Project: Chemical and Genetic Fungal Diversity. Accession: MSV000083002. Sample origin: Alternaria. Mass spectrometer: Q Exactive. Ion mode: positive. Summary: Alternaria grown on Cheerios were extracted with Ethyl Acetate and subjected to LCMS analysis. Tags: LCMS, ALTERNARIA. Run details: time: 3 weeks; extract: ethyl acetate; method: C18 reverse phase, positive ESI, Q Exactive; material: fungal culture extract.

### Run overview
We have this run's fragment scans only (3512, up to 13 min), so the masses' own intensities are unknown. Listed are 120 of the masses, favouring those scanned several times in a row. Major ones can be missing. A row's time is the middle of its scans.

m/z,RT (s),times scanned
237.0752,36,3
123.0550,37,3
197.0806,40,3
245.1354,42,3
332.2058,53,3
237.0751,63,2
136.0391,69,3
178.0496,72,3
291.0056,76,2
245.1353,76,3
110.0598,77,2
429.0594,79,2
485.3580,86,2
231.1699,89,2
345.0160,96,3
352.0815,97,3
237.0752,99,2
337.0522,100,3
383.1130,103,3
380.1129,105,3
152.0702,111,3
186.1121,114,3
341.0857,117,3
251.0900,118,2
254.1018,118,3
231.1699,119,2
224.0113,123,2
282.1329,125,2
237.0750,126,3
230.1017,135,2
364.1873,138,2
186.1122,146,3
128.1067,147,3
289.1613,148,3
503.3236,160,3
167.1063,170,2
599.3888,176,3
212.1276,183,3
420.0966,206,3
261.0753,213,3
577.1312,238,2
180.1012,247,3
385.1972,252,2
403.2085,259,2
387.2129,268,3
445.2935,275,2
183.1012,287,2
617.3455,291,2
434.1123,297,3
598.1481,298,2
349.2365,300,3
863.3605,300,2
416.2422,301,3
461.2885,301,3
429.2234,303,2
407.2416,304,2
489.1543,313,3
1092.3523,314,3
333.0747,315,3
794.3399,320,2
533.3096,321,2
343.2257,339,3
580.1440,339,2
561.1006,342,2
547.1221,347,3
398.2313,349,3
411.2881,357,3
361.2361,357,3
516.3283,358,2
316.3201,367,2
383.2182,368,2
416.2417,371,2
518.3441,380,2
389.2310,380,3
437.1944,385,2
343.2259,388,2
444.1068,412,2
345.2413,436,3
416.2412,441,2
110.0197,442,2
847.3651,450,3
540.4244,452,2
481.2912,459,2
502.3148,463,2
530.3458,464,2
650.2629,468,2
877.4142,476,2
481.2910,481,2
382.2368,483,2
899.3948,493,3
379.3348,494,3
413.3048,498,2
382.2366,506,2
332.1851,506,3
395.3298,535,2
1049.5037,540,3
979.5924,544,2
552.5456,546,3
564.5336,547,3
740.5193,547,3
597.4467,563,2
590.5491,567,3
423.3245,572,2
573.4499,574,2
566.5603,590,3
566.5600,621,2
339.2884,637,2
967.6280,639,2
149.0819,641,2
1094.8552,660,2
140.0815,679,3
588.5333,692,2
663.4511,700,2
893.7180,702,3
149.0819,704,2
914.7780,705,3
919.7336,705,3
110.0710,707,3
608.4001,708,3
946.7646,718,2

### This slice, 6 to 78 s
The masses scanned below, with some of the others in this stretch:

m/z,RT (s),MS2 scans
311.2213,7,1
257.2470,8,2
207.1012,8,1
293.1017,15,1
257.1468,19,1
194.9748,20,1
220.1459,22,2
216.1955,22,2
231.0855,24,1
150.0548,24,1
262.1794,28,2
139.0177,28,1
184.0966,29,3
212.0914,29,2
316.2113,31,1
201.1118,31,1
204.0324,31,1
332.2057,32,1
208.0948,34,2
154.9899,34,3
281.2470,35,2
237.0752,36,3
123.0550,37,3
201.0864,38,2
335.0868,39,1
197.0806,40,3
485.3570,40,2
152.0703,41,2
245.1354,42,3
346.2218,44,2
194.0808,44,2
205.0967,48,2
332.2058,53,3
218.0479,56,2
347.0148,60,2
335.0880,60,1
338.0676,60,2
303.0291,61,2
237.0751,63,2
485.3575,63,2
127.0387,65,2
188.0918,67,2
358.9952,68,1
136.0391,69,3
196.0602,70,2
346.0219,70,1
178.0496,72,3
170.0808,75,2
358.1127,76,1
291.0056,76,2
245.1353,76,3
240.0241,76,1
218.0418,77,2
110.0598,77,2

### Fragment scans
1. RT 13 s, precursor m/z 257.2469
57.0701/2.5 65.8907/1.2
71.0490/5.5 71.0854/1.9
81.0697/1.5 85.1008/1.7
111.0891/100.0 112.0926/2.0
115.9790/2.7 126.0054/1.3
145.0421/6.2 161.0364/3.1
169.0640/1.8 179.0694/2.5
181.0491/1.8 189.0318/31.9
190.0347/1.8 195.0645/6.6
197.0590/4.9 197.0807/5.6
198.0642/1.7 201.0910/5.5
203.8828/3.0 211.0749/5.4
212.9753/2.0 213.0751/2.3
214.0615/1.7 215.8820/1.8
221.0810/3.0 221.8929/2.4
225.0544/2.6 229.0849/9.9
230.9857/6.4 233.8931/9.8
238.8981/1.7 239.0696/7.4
Best ion formula, uncertain: C16H33O2+. Much of the strong signal is not assigned to this ion.

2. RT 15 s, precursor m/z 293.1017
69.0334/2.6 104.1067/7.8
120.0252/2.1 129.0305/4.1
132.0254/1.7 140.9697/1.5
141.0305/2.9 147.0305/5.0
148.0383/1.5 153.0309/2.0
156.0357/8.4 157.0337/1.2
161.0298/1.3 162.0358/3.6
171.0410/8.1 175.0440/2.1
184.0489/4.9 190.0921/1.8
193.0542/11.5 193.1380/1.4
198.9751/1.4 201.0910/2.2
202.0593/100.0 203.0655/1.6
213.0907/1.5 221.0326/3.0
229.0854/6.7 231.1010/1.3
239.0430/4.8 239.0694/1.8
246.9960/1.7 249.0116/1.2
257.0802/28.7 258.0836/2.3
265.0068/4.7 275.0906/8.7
Composition C15H17O6+; not identified further. Much of the strong signal is not assigned to this ion.

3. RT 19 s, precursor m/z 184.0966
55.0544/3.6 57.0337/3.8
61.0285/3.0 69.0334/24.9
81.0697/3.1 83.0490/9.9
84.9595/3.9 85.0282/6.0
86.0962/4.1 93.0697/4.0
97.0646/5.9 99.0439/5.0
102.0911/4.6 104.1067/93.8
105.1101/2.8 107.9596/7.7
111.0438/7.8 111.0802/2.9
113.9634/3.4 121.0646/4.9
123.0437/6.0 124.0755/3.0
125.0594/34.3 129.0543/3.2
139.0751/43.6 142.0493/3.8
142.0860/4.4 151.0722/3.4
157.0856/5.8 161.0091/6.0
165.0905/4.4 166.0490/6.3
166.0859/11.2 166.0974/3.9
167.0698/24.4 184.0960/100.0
Composition C9H14NO3+; not identified further. Confidence 0.99.
Fragment ions: 57.0337 = C3H5O+ | 69.0334 = C4H5O+ | 83.0490 = C5H7O+ | 85.0282 = C4H5O2+ loss of C5H9NO | 86.0962 = C5H12N+ loss of C4H2O3 | 93.0697 = C7H9+ loss of C2H5NO3 | 97.0646 = C6H9O+ loss of C3H5NO2 | 99.0439 = C5H7O2+ loss of C4H7NO | 102.0911 = C5H12NO+ loss of C4H2O2 | 111.0438 = C6H7O2+ loss of C3H7NO | 121.0646 = C8H9O+ loss of CH5NO2 | 123.0437 = C7H7O2+ loss of C2H7NO | 125.0594 = C7H9O2+ loss of C2H5NO | 139.0751 = C8H11O2+ loss of CH3NO | 142.0493 = C6H8NO3+ loss of C3H6 | 142.0860 = C7H12NO2+ loss of C2H2O | 157.0856 = C8H13O3+ loss of HCN | 166.0859 = C9H12NO2+ loss of H2O | 167.0698 = C9H11O3+ loss of NH3 | 184.0960 = C9H14NO3+ precursor

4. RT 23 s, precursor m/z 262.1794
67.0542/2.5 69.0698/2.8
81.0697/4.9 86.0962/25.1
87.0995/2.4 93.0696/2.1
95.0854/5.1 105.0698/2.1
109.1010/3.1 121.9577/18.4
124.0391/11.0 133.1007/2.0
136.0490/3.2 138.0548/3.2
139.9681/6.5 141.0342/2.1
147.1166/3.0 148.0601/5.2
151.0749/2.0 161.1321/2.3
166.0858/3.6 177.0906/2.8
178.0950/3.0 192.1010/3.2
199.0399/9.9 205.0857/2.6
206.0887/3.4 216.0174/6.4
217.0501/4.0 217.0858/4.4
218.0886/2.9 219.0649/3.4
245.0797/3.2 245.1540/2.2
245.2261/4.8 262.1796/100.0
Best ion formula, uncertain: C16H24NO2+.

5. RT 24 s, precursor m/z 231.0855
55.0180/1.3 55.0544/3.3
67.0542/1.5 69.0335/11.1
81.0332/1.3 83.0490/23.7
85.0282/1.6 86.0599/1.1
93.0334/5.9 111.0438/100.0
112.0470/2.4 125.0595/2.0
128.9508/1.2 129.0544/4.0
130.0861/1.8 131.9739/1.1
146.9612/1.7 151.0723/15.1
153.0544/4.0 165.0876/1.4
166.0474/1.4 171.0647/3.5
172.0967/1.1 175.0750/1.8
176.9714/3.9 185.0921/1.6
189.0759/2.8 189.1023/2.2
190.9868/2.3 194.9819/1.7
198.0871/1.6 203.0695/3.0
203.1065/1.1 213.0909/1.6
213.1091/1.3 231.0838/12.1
Ion C10H15O6+, likely [M+H]+ of C10H14O6; structure open. Confidence 0.75.
Fragment ions: 69.0335 = C4H5O+ | 83.0490 = C5H7O+ | 93.0334 = C6H5O+ | 111.0438 = C6H7O2+ | 231.0838 = C10H15O6+ precursor
Candidates for C10H14O6 [M+H]+, with the chance of each: CC(=O)OC1COC2C(OC(C)=O)COC12 (0.26) | CC(=O)OCC1OC(O)C=CC1OC(C)=O (0.07) | CC(=O)OC1CC2OCC(O2)C1OC(C)=O (0.07) | CC(=O)OC1CC(OC(C)=O)C2OCC1O2 (0.06) | CC(=O)OC1COC2COC1C2OC(C)=O (0.03) | none of these (0.51)

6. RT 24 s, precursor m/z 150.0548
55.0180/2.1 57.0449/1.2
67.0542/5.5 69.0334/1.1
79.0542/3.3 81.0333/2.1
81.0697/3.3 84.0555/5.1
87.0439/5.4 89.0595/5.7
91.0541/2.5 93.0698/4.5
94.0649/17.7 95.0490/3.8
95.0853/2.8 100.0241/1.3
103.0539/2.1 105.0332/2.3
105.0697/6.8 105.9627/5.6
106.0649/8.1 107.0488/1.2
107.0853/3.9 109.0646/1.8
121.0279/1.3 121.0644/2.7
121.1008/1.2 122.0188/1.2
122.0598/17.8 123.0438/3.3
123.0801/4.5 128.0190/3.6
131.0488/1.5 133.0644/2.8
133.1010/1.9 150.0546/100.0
Composition C8H8NO2+; not identified further. Confidence 0.91.
Fragment ions: 55.0180 = C3H3O+ loss of C5H5NO | 67.0542 = C5H7+ loss of C3HNO2 | 69.0334 = C4H5O+ loss of C4H3NO | 79.0542 = C6H7+ loss of C2HNO2 | 81.0333 = C5H5O+ loss of C3H3NO | 91.0541 = C7H7+ loss of CHNO2 | 94.0649 = C6H8N+ loss of C2O2 | 95.0490 = C6H7O+ loss of C2HNO | 105.0332 = C7H5O+ loss of CH3NO | 106.0649 = C7H8N+ loss of CO2 | 107.0488 = C7H7O+ loss of HNCO | 121.0279 = C7H5O2+ loss of CH3N | 122.0598 = C7H8NO+ loss of CO | 123.0438 = C7H7O2+ loss of HCN | 150.0546 = C8H8NO2+ precursor

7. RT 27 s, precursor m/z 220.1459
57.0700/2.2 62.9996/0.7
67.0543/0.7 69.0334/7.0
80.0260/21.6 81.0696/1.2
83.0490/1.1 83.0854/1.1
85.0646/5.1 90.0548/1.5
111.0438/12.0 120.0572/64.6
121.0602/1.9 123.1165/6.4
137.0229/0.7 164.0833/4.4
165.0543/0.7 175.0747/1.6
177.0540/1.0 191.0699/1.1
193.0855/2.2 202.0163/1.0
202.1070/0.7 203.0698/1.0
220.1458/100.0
Ion C11H23ClNO+, likely [M+H]+ of C11H22ClNO; structure open. Confidence 0.78. Class: Piperidines.
Fragment ions: 69.0334 = C4H5O+ | 80.0260 = C2H7ClN+ | 85.0646 = C5H9O+ | 120.0572 = C5H11ClN+ | 123.1165 = C9H15+ | 164.0833 = C7H15ClNO+ loss of C4H8 | 220.1458 = C11H23ClNO+ precursor
Candidates for C11H22ClNO [M+H]+, with the chance of each: CC1(C)CC(O)CC(C)(C)N1CCCl (in silico) (0.18) | none of these (0.82)

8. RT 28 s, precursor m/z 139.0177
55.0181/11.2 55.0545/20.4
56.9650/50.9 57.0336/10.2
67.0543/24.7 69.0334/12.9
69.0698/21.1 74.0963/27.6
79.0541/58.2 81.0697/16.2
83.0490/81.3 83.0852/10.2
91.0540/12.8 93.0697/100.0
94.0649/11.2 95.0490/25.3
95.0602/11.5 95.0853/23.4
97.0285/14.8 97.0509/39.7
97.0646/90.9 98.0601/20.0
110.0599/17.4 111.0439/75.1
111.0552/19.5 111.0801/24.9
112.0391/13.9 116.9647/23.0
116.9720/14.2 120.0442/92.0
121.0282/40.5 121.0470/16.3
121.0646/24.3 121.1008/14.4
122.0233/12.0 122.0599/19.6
Low-mass fragments fit 57.0336 C3H5O+, 55.0545 C4H7+.

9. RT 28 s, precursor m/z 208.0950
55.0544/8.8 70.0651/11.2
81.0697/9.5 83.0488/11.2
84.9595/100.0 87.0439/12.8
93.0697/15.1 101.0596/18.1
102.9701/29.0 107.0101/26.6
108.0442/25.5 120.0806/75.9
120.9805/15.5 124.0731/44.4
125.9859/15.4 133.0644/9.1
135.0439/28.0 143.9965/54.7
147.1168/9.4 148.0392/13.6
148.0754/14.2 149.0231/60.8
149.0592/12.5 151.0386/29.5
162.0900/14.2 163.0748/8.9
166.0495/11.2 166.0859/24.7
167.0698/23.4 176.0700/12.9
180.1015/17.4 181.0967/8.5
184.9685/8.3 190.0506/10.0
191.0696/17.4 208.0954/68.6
Losses from the precursor: NH3 to 191.0696, CH4O to 176.0700, C3H6 to 166.0495, CH2O2 to 162.0900. Low-mass fragments fit 166.0859 C9H12NO2+, 120.0806 C8H10N+, 108.0442 C6H6NO+, 101.0596 C5H9O2+, 93.0697 C7H9+, 87.0439 C4H7O2+, 83.0488 C5H7O+, 81.0697 C6H9+, 70.0651 C4H8N+, 55.0544 C4H7+. Possible markers: 120.0806 (phenylalanine immonium).

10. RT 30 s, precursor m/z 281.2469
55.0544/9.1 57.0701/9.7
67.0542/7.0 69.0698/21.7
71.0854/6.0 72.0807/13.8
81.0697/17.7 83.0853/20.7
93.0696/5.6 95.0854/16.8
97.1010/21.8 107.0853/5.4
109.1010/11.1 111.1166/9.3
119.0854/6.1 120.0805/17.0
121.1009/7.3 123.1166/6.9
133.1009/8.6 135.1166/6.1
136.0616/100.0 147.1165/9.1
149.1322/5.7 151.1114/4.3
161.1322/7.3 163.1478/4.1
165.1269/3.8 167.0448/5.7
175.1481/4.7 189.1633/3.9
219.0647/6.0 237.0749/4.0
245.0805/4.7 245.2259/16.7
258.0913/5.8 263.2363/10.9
Losses from the precursor: H2O to 263.2363, 2 H2O to 245.2259. Low-mass fragments fit 149.1322 C11H17+, 135.1166 C10H15+, 123.1166 C9H15+, 121.1009 C9H13+, 111.1166 C8H15+, 109.1010 C8H13+, 107.0853 C8H11+, 97.1010 C7H13+, 95.0854 C7H11+, 93.0696 C7H9+, 83.0853 C6H11+, 81.0697 C6H9+, 72.0807 C4H10N+, 71.0854 C5H11+, 69.0698 C5H9+, 67.0542 C5H7+, 57.0701 C4H9+, 55.0544 C4H7+.

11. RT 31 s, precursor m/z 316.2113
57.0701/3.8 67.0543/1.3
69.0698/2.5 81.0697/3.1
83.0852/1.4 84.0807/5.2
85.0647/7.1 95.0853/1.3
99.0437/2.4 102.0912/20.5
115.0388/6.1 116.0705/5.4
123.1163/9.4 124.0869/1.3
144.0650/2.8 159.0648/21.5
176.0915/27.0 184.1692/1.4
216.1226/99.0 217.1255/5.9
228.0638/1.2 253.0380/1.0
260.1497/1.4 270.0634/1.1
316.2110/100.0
Tentatively COC(=O)CCC(=O)OCCN1C(C)(C)CC(O)CC1(C)C (C16H29NO5, [M+H]+). Confidence 0.65.
Fragment ions: 84.0807 = C5H10N+ | 85.0647 = C5H9O+ | 102.0912 = C5H12NO+ | 115.0388 = C5H7O3+ | 116.0705 = C5H10NO2+ | 123.1163 = C9H15+ | 159.0648 = C7H11O4+ | 176.0915 = C7H14NO4+ | 216.1226 = C10H18NO4+ | 316.2110 = C16H30NO5+ precursor
Candidates for C16H29NO5 [M+H]+, with the chance of each: COC(=O)CCC(=O)OCCN1C(C)(C)CC(O)CC1(C)C (0.65) | C=C(CC(=O)OC)OOCCN1C(C)(C)CC(O)CC1(C)C (0.06) | COC(=O)CCC(=O)OCCN1C(C)(C)CCC(O)C1(C)C (0.03) | none of these (0.26)

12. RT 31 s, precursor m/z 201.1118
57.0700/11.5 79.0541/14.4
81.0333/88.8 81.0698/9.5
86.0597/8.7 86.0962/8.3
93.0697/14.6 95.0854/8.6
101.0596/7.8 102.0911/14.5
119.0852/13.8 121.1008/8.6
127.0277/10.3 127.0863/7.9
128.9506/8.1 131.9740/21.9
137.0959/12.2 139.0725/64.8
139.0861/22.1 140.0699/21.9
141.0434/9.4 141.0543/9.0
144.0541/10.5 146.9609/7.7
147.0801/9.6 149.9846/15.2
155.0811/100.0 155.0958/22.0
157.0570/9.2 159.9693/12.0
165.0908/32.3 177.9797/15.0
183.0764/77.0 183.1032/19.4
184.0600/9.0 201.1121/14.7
Best ion formula, uncertain: C10H17O4+. Much of the strong signal is not assigned to this ion.

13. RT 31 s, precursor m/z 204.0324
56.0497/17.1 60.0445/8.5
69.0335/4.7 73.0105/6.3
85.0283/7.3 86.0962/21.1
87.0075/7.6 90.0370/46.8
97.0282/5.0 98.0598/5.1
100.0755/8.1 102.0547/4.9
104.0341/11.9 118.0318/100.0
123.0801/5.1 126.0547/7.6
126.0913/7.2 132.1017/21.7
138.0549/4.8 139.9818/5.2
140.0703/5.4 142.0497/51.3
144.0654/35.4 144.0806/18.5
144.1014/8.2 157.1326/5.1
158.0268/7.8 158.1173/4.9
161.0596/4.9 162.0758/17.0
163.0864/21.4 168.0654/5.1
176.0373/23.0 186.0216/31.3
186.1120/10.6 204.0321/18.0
Ion C7H10NO4S+, likely [M+H]+ of C7H9NO4S; structure open. Confidence 0.82.
Fragment ions: 56.0497 = C3H6N+ | 60.0445 = C2H6NO+ | 69.0335 = C4H5O+ | 73.0105 = C3H5S+ | 85.0283 = C4H5O2+ | 87.0075 = C3H3O3+ | 90.0370 = C3H8NS+ | 97.0282 = C5H5O2+ | 98.0598 = C5H8NO+ | 100.0755 = C5H10NO+ | 102.0547 = C4H8NO2+ | 104.0341 = C3H6NO3+ loss of C4H4OS | 118.0318 = C4H8NOS+ loss of C3H2O3 | 126.0547 = C6H8NO2+ loss of CH2O2S | 138.0549 = C7H8NO2+ loss of H2O2S | 140.0703 = C7H10NO2+ loss of O2S | 142.0497 = C6H8NO3+ loss of CH2OS | 144.0654 = C6H10NO3+ loss of COS | 158.0268 = C6H8NO2S+ loss of CH2O2 | 176.0373 = C6H10NO3S+ loss of CO | 186.0216 = C7H8NO3S+ loss of H2O | 204.0321 = C7H10NO4S+ precursor
Candidates for C7H9NO4S [M+H]+, with the chance of each: O=C(O)CC(=O)NC1CCSC1=O (in silico) (0.20) | none of these (0.80)

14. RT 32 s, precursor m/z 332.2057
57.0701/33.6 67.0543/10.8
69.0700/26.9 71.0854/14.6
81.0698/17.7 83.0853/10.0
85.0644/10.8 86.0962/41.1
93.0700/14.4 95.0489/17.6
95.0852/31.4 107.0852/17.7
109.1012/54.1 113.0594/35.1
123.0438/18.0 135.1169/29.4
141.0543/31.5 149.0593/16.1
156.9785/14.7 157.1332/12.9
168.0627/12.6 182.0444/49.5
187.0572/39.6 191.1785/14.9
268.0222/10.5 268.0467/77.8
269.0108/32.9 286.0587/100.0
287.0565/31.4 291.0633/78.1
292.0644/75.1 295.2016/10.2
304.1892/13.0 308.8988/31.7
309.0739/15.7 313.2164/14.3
Best ion formula, uncertain: C16H30NO6+. A better scan would help confirm this.

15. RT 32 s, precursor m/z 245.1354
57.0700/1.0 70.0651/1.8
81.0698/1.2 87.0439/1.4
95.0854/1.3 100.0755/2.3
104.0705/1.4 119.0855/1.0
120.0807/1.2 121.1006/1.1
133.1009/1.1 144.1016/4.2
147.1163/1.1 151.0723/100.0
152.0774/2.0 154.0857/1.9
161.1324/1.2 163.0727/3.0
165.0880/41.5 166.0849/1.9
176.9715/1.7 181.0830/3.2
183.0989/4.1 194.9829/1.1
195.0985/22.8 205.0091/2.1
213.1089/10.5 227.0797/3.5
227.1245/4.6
Best ion formula, uncertain: C8H17N6O3+. A better scan would help confirm this. Confidence 0.64.
Fragment ions: 165.0880 = C6H9N6+ | 183.0989 = C6H11N6O+ loss of C2H6O2 | 195.0985 = C7H11N6O+ | 213.1089 = C7H13N6O2+ loss of CH4O | 227.1245 = C8H15N6O2+ loss of H2O
Candidates for C8H16N6O3 [M+H]+, with the chance of each: COCNc1nc(NCO)nc(NCOC)n1 (0.21) | COCN(COC)c1nc(N)nc(NCO)n1 (0.10) | none of these (0.69)

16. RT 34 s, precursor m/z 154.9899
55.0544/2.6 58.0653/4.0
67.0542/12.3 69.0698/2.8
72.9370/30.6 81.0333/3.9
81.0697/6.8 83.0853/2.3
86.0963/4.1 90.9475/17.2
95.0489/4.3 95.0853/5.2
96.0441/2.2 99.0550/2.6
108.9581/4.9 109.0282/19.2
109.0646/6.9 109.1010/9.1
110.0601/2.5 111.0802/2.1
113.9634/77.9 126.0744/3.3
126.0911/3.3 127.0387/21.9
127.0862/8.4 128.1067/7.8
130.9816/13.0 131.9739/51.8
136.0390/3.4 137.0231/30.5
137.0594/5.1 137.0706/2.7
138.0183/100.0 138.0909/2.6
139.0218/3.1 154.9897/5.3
Likely iron adduct ion: FeC4H7N2O+. Confidence 0.92.

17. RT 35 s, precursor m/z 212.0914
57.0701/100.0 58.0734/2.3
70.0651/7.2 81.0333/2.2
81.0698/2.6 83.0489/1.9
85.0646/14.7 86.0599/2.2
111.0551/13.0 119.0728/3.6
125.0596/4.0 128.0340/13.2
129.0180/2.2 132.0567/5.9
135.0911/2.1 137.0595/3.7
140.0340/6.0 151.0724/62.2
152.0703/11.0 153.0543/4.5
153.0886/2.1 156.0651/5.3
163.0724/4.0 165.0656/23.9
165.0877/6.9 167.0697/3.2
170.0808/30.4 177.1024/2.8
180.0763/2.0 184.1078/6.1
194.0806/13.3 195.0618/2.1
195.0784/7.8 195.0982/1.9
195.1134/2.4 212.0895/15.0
Best ion formula, uncertain: C10H14NO4+. Confidence 0.81.
Fragment ions: 57.0701 = C4H9+ | 70.0651 = C4H8N+ | 85.0646 = C5H9O+ | 125.0596 = C7H9O2+ loss of C3H5NO2 | 128.0340 = C5H6NO3+ loss of C5H8O | 140.0340 = C6H6NO3+ loss of C4H8O | 152.0703 = C8H10NO2+ loss of C2H4O2 | 153.0543 = C8H9O3+ loss of C2H5NO | 156.0651 = C7H10NO3+ loss of C3H4O | 170.0808 = C8H12NO3+ loss of C2H2O | 194.0806 = C10H12NO3+ loss of H2O | 212.0895 = C10H14NO4+ precursor

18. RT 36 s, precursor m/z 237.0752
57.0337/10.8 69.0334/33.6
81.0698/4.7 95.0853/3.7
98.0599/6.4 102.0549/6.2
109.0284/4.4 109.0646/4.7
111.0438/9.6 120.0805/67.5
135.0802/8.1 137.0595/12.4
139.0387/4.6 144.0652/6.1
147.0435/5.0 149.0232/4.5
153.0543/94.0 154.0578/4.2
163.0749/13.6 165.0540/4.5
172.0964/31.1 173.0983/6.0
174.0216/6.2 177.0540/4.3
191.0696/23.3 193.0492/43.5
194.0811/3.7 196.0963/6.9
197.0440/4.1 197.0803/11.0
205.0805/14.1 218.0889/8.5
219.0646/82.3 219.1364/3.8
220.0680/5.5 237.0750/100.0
Losses from the precursor: H2O to 219.0646, CH2O2 to 191.0696, C2H2O3 to 163.0749. Low-mass fragments fit 172.0964 C8H14NO3+, 153.0543 C8H9O3+, 144.0652 C6H10NO3+, 137.0595 C8H9O2+, 135.0802 C9H11O+, 111.0438 C6H7O2+, 102.0549 C4H8NO2+, 98.0599 C5H8NO+, 69.0334 C4H5O+, 57.0337 C3H5O+.

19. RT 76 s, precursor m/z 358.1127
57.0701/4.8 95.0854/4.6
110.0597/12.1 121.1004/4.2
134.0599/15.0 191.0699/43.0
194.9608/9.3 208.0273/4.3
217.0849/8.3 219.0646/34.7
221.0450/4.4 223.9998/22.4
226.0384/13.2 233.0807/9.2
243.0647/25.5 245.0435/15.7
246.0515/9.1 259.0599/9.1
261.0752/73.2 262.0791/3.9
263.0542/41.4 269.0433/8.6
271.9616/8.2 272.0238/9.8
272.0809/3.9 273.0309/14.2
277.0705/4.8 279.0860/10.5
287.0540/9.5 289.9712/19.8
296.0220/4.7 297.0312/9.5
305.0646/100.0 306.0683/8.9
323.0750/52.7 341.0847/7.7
Ion C15H20NO9+, likely [M+NH4]+ of C15H16O9; structure open. Confidence 0.97.
Fragment ions: 57.0701 = C4H9+ | 95.0854 = C7H11+ | 121.1004 = C9H13+ | 191.0699 = C11H11O3+ | 217.0849 = C13H13O3+ | 219.0646 = C12H11O4+ | 233.0807 = C13H13O4+ | 243.0647 = C14H11O4+ | 245.0435 = C13H9O5+ | 259.0599 = C14H11O5+ | 261.0752 = C14H13O5+ | 263.0542 = C13H11O6+ | 269.0433 = C15H9O5+ | 277.0705 = C14H13O6+ | 279.0860 = C14H15O6+ loss of CH5NO3 | 287.0540 = C15H11O6+ | 305.0646 = C15H13O7+ loss of 2 H2O + NH3 | 323.0750 = C15H15O8+ loss of H2O + NH3

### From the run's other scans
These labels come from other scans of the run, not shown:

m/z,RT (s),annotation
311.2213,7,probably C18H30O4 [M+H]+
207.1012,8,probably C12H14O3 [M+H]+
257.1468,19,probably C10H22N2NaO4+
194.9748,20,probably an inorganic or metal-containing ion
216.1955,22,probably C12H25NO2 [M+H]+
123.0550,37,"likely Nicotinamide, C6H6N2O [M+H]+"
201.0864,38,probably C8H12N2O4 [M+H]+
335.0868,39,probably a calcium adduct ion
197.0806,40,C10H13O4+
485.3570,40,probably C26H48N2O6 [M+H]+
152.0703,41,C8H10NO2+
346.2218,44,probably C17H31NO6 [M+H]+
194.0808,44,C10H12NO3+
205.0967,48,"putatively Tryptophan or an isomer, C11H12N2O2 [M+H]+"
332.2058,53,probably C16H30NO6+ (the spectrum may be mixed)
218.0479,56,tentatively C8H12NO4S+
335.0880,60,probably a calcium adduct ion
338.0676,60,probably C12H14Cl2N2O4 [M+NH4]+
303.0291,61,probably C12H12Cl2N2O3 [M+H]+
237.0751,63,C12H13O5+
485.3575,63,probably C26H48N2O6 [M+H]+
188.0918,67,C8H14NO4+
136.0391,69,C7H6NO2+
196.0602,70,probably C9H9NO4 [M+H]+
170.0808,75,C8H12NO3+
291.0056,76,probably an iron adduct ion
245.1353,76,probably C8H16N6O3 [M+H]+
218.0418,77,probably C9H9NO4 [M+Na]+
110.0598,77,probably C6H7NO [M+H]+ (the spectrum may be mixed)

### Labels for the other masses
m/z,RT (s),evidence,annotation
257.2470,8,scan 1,tentatively C16H33O2+ (the spectrum may be mixed)
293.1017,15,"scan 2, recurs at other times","probably C15H17O6+ (the spectrum may be mixed) (perhaps background, or a peak's tail)"
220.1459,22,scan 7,probably C11H22ClNO [M+H]+
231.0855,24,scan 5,probably C10H14O6 [M+H]+
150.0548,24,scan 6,C8H8NO2+
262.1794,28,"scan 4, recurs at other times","tentatively C16H24NO2+ (perhaps background, or a peak's tail)"
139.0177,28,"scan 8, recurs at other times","unknown (perhaps background, or a peak's tail)"
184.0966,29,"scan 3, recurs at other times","C9H14NO3+ (perhaps background, or a peak's tail)"
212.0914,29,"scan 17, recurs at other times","tentatively C10H14NO4+ (perhaps background, or a peak's tail)"
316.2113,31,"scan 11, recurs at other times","tentatively COC(=O)CCC(=O)OCCN1C(C)(C)CC(O)CC1(C)C, C16H29NO5 [M+H]+, usually a lab contaminant (perhaps background, or a peak's tail)"
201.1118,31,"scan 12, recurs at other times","tentatively C10H17O4+ (the spectrum may be mixed) (perhaps background, or a peak's tail)"
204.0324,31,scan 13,probably C7H9NO4S [M+H]+
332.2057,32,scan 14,tentatively C16H30NO6+
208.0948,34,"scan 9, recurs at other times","unknown (perhaps background, or a peak's tail)"
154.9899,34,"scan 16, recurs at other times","probably an iron adduct ion (perhaps background, or a peak's tail)"
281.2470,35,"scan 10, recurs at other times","unknown (perhaps background, or a peak's tail)"
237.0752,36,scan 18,unknown
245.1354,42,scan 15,tentatively C8H17N6O3+
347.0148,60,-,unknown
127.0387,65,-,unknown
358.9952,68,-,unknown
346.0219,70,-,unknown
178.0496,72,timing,probably [M+H-H2O]+ of the molecule that gives 196.0602 (C9H9NO4)
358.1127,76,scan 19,probably C15H16O9 [M+NH4]+
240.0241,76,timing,probably [M+2Na-H]+ of the molecule that gives 218.0418 (C9H9NO4)

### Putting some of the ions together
- At 70 s, 2 masses probably come from one molecule, C9H9NO4: 196.0602 [M+H]+ and 178.0496 [M+H-H2O]+.
- At 77 s, 2 masses probably come from one molecule, C9H9NO4: 218.0418 [M+Na]+ and 240.0241 [M+2Na-H]+.